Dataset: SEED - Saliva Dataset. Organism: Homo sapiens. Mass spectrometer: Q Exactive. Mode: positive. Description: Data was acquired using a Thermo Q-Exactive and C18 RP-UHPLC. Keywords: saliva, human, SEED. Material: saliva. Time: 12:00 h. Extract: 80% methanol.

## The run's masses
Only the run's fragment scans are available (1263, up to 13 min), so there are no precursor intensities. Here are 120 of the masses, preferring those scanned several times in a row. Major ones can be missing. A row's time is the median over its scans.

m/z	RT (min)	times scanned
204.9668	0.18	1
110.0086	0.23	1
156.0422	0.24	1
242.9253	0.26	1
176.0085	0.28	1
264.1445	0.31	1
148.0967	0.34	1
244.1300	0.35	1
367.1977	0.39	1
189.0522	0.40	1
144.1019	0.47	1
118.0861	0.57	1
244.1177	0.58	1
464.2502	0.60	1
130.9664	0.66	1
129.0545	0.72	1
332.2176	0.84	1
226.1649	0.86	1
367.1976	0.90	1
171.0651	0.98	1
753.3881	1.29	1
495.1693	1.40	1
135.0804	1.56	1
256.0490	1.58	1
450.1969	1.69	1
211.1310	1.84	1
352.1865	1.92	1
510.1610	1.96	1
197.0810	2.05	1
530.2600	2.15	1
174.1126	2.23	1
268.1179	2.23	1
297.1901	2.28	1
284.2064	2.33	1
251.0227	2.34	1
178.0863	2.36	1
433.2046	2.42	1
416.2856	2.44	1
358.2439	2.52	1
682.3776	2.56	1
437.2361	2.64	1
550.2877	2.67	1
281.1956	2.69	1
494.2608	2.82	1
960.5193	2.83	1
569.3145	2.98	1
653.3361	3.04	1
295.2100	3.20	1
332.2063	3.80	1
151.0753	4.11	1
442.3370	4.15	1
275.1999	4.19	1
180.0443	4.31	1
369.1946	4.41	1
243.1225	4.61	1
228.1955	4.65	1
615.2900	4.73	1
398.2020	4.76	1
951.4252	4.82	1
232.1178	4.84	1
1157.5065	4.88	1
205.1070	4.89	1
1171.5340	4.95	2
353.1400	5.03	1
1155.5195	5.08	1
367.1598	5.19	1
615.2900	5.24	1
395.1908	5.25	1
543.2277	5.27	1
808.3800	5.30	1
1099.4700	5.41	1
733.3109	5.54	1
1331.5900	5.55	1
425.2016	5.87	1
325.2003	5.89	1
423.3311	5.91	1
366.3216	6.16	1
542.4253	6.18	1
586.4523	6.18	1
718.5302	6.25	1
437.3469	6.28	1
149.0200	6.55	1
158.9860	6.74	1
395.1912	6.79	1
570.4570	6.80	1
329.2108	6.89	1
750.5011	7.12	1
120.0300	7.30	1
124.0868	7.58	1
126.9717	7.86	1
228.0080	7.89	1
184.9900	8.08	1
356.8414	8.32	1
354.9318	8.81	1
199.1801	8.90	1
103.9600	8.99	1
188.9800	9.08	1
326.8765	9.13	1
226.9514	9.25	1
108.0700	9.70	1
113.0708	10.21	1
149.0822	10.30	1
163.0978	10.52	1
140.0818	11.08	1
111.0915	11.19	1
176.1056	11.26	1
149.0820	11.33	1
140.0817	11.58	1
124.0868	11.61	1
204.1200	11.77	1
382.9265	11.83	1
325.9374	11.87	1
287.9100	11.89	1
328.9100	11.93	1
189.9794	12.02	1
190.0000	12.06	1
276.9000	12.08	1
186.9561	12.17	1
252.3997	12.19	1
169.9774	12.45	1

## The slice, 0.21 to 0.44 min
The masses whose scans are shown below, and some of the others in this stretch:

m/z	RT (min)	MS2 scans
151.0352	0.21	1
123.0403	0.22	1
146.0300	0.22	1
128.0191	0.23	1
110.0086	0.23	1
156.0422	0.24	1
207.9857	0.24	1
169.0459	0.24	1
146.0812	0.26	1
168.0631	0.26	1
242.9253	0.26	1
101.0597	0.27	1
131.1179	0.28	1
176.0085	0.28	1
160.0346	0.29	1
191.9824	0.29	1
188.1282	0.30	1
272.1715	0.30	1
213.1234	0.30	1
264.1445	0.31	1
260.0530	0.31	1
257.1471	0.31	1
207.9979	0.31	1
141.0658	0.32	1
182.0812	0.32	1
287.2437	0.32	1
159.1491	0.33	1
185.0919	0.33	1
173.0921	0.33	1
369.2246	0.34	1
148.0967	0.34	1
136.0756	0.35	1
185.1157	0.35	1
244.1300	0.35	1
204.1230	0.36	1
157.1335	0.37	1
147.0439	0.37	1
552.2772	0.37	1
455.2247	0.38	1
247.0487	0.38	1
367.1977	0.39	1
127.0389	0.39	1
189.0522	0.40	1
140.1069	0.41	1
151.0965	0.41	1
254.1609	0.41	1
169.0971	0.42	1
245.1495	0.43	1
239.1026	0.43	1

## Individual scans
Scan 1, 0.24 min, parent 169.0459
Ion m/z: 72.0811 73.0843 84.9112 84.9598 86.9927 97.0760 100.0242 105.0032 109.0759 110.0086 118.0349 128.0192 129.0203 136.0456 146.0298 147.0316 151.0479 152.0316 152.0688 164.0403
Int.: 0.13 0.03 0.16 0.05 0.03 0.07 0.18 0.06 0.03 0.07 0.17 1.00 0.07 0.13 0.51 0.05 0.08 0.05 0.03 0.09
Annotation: Likely magnesium adduct ion: MgC5H9N2O3+. Estimated probability 0.93.

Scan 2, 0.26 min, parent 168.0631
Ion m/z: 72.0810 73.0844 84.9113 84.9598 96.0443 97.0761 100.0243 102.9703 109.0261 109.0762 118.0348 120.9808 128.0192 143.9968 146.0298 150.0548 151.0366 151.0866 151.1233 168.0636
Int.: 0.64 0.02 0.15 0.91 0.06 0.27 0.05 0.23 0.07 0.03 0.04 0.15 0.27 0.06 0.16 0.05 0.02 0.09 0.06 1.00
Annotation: Ion formula C6H11NNaO3+; adduct and structure open. Another ion of the same compound would help confirm this. Some main peaks are unassigned, so the spectrum may be mixed.

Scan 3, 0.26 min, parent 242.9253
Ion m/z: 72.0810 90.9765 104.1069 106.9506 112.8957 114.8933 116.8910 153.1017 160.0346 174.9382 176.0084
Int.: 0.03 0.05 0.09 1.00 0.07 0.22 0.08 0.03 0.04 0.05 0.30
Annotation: Likely inorganic or metal-containing ion. Estimated probability 0.80.

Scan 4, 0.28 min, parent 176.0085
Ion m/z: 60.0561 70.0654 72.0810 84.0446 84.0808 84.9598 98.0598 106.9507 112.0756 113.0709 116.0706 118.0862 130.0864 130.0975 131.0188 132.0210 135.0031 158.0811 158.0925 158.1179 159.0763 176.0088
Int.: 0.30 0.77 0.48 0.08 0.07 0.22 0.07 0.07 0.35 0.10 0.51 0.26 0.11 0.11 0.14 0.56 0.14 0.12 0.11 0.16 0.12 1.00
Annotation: No confident formula. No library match.

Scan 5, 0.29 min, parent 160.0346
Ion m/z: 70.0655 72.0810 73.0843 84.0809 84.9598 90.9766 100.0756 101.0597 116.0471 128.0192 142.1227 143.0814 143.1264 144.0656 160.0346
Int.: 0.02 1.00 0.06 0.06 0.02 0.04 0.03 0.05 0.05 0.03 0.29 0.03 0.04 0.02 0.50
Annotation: No confident formula. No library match.

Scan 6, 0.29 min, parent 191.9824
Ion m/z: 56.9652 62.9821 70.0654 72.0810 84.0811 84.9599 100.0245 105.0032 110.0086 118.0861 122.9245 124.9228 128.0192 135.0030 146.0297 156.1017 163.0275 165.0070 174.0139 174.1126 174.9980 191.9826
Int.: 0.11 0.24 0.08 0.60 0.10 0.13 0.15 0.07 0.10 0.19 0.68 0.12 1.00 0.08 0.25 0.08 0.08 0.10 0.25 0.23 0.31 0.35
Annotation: No confident formula. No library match.

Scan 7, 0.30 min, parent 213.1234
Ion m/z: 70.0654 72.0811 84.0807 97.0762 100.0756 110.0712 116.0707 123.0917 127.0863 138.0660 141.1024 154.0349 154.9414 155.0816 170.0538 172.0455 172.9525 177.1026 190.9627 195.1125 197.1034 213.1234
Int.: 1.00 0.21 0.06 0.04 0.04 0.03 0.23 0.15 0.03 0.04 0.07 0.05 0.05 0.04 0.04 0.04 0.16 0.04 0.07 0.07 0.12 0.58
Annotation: Likely formula C10H16N2O3 ([M+H]+, ion C10H17N2O3+). Estimated probability 0.79. Class: Carboxylic acids and derivatives.
Assigned peaks:
  213.1234 C10H17N2O3+ (precursor)
  195.1125 C10H15N2O2+ (loss of H2O)
  177.1026 C10H13N2O+ (loss of 2 H2O)
  155.0816 C7H11N2O2+ (loss of C3H6O)
  141.1024 C7H13N2O+ (loss of C3H4O2)
  123.0917 C7H11N2+ (loss of C3H6O3)
  116.0707 C5H10NO2+ (loss of C5H7NO)
  100.0756 C5H10NO+
  84.0807 C5H10N+
  72.0811 C4H10N+
  70.0654 C4H8N+

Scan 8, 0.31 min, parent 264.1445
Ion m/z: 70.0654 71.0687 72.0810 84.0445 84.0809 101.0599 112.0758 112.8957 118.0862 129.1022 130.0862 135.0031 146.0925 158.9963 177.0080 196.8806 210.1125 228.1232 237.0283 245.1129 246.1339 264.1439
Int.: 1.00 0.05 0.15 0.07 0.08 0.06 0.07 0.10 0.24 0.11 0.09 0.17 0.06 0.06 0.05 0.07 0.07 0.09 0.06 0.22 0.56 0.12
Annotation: Likely formula C11H21NO6 ([M+H]+, ion C11H22NO6+). Estimated probability 0.89. Class: Carboxylic acids and derivatives. This scan alone may not settle the call.
Chance of each structure for C11H21NO6 [M+H]+:
  CC(C)CC(NCC(=O)C(O)C(O)CO)C(=O)O, p=0.16
  CC(C)CC(NCC1(O)OCC(O)C1O)C(=O)O (in silico), p=0.04
  none of these, p=0.80
Assigned peaks:
  264.1439 C11H22NO6+ (precursor)
  246.1339 C11H20NO5+ (loss of H2O)
  228.1232 C11H18NO4+ (loss of 2 H2O)
  210.1125 C11H16NO3+ (loss of 3 H2O)
  130.0862 C6H12NO2+
  118.0862 C5H12NO2+
  112.0758 C6H10NO+
  101.0599 C5H9O2+
  84.0809 C5H10N+
  84.0445 C4H6NO+
  72.0810 C4H10N+
  70.0654 C4H8N+

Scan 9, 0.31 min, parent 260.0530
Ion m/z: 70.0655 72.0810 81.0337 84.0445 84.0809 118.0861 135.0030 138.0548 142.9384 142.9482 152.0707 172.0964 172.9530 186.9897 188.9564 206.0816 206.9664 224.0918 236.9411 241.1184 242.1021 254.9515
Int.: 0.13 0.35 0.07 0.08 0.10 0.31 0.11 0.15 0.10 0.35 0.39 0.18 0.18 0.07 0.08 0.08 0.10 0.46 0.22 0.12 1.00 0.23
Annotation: Ion formula C6H15NO8P+; adduct and structure open. This scan alone may not settle the call. Some main peaks are unassigned, so the spectrum may be mixed.

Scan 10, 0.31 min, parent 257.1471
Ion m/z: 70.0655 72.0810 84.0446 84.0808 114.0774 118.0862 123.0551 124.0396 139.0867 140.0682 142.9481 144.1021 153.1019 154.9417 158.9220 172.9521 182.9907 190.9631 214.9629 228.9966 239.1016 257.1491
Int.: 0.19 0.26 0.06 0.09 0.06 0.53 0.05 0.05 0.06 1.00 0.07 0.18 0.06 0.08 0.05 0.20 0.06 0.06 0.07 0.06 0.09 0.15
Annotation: Best ion formula, uncertain: C10H22N2NaO4+. Another ion of the same compound would help confirm this. Estimated probability 0.89.
Assigned peaks:
  257.1491 C10H22N2NaO4+ (precursor)
  153.1019 C8H13N2O+
  144.1021 C7H14NO2+
  140.0682 C5H11NNaO2+
  139.0867 C7H11N2O+
  124.0396 C6H6NO2+
  123.0551 C6H7N2O+
  118.0862 C5H12NO2+
  84.0808 C5H10N+
  84.0446 C4H6NO+
  72.0810 C4H10N+
  70.0655 C4H8N+

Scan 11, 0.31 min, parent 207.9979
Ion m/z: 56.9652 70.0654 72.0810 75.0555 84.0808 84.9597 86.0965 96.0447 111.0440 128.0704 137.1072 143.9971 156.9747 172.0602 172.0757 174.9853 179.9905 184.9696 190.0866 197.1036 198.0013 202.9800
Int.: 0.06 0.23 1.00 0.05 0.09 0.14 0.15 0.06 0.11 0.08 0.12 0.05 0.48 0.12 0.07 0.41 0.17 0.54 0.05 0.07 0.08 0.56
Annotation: No confident formula. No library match.

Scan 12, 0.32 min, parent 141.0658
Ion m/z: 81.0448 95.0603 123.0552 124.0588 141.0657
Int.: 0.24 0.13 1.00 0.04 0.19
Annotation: [M+H]+ of C6H8N2O2; best candidate, uncertain: imidazole propionate, O=C(O)CCc1c[nH]cn1. Estimated probability 0.53. Class: Azoles.
Chance of each structure for C6H8N2O2 [M+H]+:
  imidazole propionate, O=C(O)CCc1c[nH]cn1, p=0.53
  2-(1,2-dihydropyrazin-2-yl)acetic acid, O=C(O)CC1C=NC=CN1, p=0.05
  none of these, p=0.42
Assigned peaks:
  141.0657 C6H9N2O2+ (precursor)
  123.0552 C6H7N2O+ (loss of H2O)
  95.0603 C5H7N2+ (loss of CH2O2)
  81.0448 C4H5N2+ (loss of C2H4O2)

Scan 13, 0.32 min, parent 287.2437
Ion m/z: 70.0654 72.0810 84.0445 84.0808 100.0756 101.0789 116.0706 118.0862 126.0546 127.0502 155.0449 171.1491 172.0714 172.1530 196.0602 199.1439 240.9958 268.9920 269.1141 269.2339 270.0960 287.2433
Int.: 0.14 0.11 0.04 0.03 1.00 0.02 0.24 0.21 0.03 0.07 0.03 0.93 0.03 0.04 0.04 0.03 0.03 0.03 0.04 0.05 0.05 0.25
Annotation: [M+H]+ of C14H30N4O2, probably N1,N12-Diacetylspermine, CC(=O)NCCCNCCCCNCCCNC(C)=O. Estimated probability 0.70. Class: Carboximidic acids and derivatives.
Chance of each structure for C14H30N4O2 [M+H]+:
  N1,N12-Diacetylspermine, CC(=O)NCCCNCCCCNCCCNC(C)=O, p=0.70
  none of these, p=0.30
Assigned peaks:
  287.2433 C14H31N4O2+ (precursor)
  269.2339 C14H29N4O+ (loss of H2O)
  171.1491 C9H19N2O+
  127.0502 C5H7N2O2+
  118.0862 C5H12NO2+
  116.0706 C5H10NO2+
  100.0756 C5H10NO+
  84.0445 C4H6NO+
  72.0810 C4H10N+
  70.0654 C4H8N+

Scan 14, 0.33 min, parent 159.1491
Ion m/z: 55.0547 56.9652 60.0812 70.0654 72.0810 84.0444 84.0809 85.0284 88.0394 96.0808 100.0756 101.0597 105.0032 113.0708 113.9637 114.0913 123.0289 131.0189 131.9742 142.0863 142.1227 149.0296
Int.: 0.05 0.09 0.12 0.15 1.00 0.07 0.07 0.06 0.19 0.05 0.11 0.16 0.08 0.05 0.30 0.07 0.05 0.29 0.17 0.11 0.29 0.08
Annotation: Likely formula C8H18N2O ([M+H]+, ion C8H19N2O+). Estimated probability 0.80.
Assigned peaks:
  142.1227 C8H16NO+ (loss of NH3)
  114.0913 C6H12NO+ (loss of C2H7N)
  100.0756 C5H10NO+ (loss of C3H9N)
  96.0808 C6H10N+
  84.0809 C5H10N+ (loss of C3H9NO)
  84.0444 C4H6NO+
  72.0810 C4H10N+ (loss of C4H9NO)
  70.0654 C4H8N+ (loss of C4H11NO)
  60.0812 C3H10N+ (loss of C5H9NO)
  55.0547 C4H7+

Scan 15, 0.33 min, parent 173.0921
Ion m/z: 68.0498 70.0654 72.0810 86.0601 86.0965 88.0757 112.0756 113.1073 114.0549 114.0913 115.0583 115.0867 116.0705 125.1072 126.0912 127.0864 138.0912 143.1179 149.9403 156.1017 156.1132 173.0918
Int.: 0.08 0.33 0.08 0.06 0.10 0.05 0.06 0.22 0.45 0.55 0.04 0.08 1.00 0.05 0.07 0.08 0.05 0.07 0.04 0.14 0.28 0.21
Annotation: Likely Glycyl-L-proline, NCC(=O)N1CCCC1C(=O)O or a close isomer (C7H12N2O3, [M+H]+). Estimated probability 0.79. Class: Carboxylic acids and derivatives. This scan alone may not settle the call.
Assigned peaks:
  173.0918 C7H13N2O3+ (precursor)
  127.0864 C6H11N2O+ (loss of CH2O2)
  116.0705 C5H10NO2+ (loss of C2H3NO)
  115.0867 C5H11N2O+ (loss of C2H2O2)
  114.0913 C6H12NO+ (loss of CHNO2)
  114.0549 C5H8NO2+ (loss of C2H5NO)
  112.0756 C6H10NO+ (loss of CH3NO2)
  88.0757 C4H10NO+ (loss of C3H3NO2)
  86.0965 C5H12N+ (loss of C2HNO3)
  86.0601 C4H8NO+ (loss of C3H5NO2)
  72.0810 C4H10N+
  70.0654 C4H8N+
  68.0498 C4H6N+

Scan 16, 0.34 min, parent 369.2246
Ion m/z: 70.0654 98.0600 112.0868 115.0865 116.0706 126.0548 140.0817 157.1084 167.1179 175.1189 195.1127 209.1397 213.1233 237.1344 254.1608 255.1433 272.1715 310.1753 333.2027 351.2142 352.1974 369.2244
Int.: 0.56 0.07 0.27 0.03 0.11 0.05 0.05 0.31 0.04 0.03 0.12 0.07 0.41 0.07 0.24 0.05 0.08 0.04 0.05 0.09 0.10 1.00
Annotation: Likely H-arg-pro-pro-oh sulfate salt, NC(N)=NCCCC(N)C(=O)N1CCCC1C(=O)N1CCCC1C(=O)O or a close isomer (C16H28N6O4, [M+H]+). Estimated probability 0.76. Class: Polypeptides.
Assigned peaks:
  369.2244 C16H29N6O4+ (precursor)
  352.1974 C16H26N5O4+ (loss of NH3)
  351.2142 C16H27N6O3+ (loss of H2O)
  333.2027 C16H25N6O2+ (loss of 2 H2O)
  310.1753 C15H24N3O4+ (loss of CH5N3)
  272.1715 C11H22N5O3+ (loss of C5H7NO)
  254.1608 C11H20N5O2+
  237.1344 C11H17N4O2+
  213.1233 C10H17N2O3+
  209.1397 C10H17N4O+
  195.1127 C10H15N2O2+
  175.1189 C6H15N4O2+
  167.1179 C9H15N2O+
  157.1084 C6H13N4O+
  140.0817 C6H10N3O+
  126.0548 C6H8NO2+
  116.0706 C5H10NO2+
  115.0865 C5H11N2O+
  112.0868 C5H10N3+
  98.0600 C5H8NO+
  70.0654 C4H8N+

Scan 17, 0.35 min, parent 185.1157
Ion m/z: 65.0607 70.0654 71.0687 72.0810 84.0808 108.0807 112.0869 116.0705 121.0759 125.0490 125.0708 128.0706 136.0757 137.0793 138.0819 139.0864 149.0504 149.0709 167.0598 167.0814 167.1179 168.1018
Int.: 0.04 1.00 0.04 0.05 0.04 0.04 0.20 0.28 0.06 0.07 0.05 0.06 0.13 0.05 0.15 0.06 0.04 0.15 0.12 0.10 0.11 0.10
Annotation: Low-mass fragments fit 128.0706 C6H10NO2+, 125.0708 C6H9N2O+, 116.0705 C5H10NO2+, 112.0869 C5H10N3+. No confident formula. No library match.

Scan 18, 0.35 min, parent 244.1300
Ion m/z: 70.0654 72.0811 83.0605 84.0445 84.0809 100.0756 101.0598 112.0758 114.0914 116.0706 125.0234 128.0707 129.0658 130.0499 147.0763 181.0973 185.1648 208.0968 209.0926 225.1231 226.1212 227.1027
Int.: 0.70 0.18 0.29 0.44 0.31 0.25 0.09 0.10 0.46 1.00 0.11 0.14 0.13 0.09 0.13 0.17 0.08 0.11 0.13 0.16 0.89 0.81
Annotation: [M+H]+ of C10H17N3O4; a weak lead is glutaminylproline, NC(=O)CCC(N)C(=O)N1CCCC1C(=O)O or something close to it. Estimated probability 0.63. Class: Carboxylic acids and derivatives.
Assigned peaks:
  227.1027 C10H15N2O4+ (loss of NH3)
  209.0926 C10H13N2O3+ (loss of H2O + NH3)
  181.0973 C9H13N2O2+ (loss of CH5NO2)
  147.0763 C5H11N2O3+ (loss of C5H7NO)
  130.0499 C5H8NO3+
  129.0658 C5H9N2O2+
  128.0707 C6H10NO2+
  125.0234 C6H5O3+
  116.0706 C5H10NO2+
  114.0914 C6H12NO+
  112.0758 C6H10NO+
  101.0598 C5H9O2+
  100.0756 C5H10NO+
  84.0809 C5H10N+
  84.0445 C4H6NO+
  83.0605 C4H7N2+
  72.0811 C4H10N+
  70.0654 C4H8N+

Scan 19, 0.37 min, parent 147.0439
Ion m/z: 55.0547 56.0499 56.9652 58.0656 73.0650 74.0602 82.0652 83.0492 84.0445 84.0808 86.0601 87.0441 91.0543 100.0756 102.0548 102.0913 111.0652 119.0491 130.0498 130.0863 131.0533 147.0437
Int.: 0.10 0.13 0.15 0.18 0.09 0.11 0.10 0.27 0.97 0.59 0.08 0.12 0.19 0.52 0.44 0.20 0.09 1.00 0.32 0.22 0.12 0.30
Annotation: Mass differences fit CO to 119.0491. Low-mass fragments fit 100.0756 C5H10NO+, 91.0543 C7H7+, 86.0601 C4H8NO+, 84.0808 C5H10N+, 84.0445 C4H6NO+, 83.0492 C5H7O+, 82.0652 C5H8N+, 74.0602 C3H8NO+, 73.0650 C4H9O+, 58.0656 C3H8N+, 56.0499 C3H6N+, 55.0547 C4H7+. Commonly read as 91.0543 (benzyl or tropylium), 84.0808 (lysine or pipecolate immonium), 84.0445 (glutamate or glutamine fragment), though other structures fit. No confident formula. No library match.

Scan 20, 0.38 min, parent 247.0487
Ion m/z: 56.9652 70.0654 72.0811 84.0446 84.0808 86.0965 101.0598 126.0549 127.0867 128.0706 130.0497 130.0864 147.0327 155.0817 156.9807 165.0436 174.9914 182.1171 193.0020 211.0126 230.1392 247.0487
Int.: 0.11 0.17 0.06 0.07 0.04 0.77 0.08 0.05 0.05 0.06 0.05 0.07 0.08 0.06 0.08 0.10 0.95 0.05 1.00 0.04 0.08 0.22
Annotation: Likely metal adduct ion. Estimated probability 0.75.

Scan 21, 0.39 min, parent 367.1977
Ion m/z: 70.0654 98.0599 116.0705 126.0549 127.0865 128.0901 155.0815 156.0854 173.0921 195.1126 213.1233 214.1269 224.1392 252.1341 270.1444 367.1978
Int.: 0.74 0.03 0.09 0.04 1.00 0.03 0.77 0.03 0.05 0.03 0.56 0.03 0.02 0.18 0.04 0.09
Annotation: [M+H]+ of C17H26N4O5; a weak lead is NCC(=O)N1CCCC1C(=O)N1CCCC1C(=O)N1CCCC1C(=O)O or something close to it. Estimated probability 0.65. Class: Polypeptides.
Assigned peaks:
  367.1978 C17H27N4O5+ (precursor)
  252.1341 C12H18N3O3+
  213.1233 C10H17N2O3+
  173.0921 C7H13N2O3+
  155.0815 C7H11N2O2+
  127.0865 C6H11N2O+
  116.0705 C5H10NO2+
  70.0654 C4H8N+

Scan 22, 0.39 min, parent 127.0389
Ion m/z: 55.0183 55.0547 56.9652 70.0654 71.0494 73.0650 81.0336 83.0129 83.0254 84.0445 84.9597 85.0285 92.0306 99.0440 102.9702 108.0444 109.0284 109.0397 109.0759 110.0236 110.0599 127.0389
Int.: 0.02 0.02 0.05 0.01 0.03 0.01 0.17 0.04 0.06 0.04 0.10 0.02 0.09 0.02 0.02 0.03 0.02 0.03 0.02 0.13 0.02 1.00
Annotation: Ion formula C6H7O3+; adduct and structure open.

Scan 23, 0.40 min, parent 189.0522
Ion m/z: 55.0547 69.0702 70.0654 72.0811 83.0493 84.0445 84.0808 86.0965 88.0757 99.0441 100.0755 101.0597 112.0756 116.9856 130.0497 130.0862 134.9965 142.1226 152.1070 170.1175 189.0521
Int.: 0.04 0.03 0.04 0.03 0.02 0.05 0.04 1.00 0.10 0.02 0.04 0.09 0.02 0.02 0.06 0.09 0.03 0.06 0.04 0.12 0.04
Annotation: Low-mass fragments fit 130.0497 C5H8NO3+, 101.0597 C5H9O2+, 84.0445 C4H6NO+. No confident formula. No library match.

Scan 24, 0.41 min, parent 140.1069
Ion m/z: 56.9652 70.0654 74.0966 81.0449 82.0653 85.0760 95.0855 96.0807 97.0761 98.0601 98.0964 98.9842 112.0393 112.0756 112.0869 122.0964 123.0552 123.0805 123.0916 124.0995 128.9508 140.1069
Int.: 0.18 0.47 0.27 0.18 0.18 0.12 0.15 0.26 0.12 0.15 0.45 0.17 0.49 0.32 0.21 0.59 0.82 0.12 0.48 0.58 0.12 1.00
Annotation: Ion formula C8H14NO+; adduct and structure open.

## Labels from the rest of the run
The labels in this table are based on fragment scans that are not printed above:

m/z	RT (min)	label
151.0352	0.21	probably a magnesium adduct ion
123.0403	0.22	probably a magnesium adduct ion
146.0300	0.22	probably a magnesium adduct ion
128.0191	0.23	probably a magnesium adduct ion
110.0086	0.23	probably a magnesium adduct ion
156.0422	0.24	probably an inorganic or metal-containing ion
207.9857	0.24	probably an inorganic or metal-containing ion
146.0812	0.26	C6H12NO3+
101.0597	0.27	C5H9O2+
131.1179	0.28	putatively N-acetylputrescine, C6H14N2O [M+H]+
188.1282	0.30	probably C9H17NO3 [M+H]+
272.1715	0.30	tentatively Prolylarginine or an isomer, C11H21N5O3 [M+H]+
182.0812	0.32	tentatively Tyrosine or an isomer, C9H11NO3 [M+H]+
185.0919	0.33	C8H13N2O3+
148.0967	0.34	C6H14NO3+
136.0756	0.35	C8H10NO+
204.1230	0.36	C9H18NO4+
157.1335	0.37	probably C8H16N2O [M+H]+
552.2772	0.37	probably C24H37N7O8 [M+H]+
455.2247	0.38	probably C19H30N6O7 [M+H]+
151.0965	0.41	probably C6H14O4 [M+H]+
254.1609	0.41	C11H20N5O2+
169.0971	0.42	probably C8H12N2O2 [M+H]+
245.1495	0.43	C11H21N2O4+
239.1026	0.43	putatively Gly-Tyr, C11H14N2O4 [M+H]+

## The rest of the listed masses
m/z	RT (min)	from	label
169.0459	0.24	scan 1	probably a magnesium adduct ion
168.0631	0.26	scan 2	probably C6H11NNaO3+ (the spectrum may be mixed)
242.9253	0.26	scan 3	probably an inorganic or metal-containing ion
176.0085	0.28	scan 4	unassigned
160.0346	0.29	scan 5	unassigned
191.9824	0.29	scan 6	unassigned
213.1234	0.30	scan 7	probably C10H16N2O3 [M+H]+
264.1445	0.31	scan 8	probably C11H21NO6 [M+H]+
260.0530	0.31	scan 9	probably C6H15NO8P+ (the spectrum may be mixed)
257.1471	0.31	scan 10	tentatively C10H22N2NaO4+
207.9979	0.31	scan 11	unassigned
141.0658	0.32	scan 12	tentatively imidazole propionate, C6H8N2O2 [M+H]+
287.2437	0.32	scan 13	likely N1,N12-Diacetylspermine, C14H30N4O2 [M+H]+
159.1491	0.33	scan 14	probably C8H18N2O [M+H]+
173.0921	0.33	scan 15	likely Glycyl-L-proline or an isomer, C7H12N2O3 [M+H]+
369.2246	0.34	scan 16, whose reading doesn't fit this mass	unassigned
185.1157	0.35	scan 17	unassigned
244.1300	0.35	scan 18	tentatively glutaminylproline or an isomer, C10H17N3O4 [M+H]+
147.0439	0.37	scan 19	unassigned
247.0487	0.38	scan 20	probably a metal adduct ion
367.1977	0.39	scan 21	tentatively NCC(=O)N1CCCC1C(=O)N1CCCC1C(=O)N1CCCC1C(=O)O or an isomer, C17H26N4O5 [M+H]+
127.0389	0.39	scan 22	probably C6H7O3+
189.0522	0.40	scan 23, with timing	probably [M+K]+ of the molecule that gives 151.0965 (C6H14O4)
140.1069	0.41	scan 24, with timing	probably [M+H-NH3]+ of the molecule that gives 157.1335 (C8H16N2O)

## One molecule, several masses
- At 0.37 min, 2 masses probably come from one molecule, C8H16N2O: 157.1335 [M+H]+ and 140.1069 [M+H-NH3]+.
- At 0.41 min, 2 masses probably come from one molecule, C6H14O4: 151.0965 [M+H]+ and 189.0522 [M+K]+.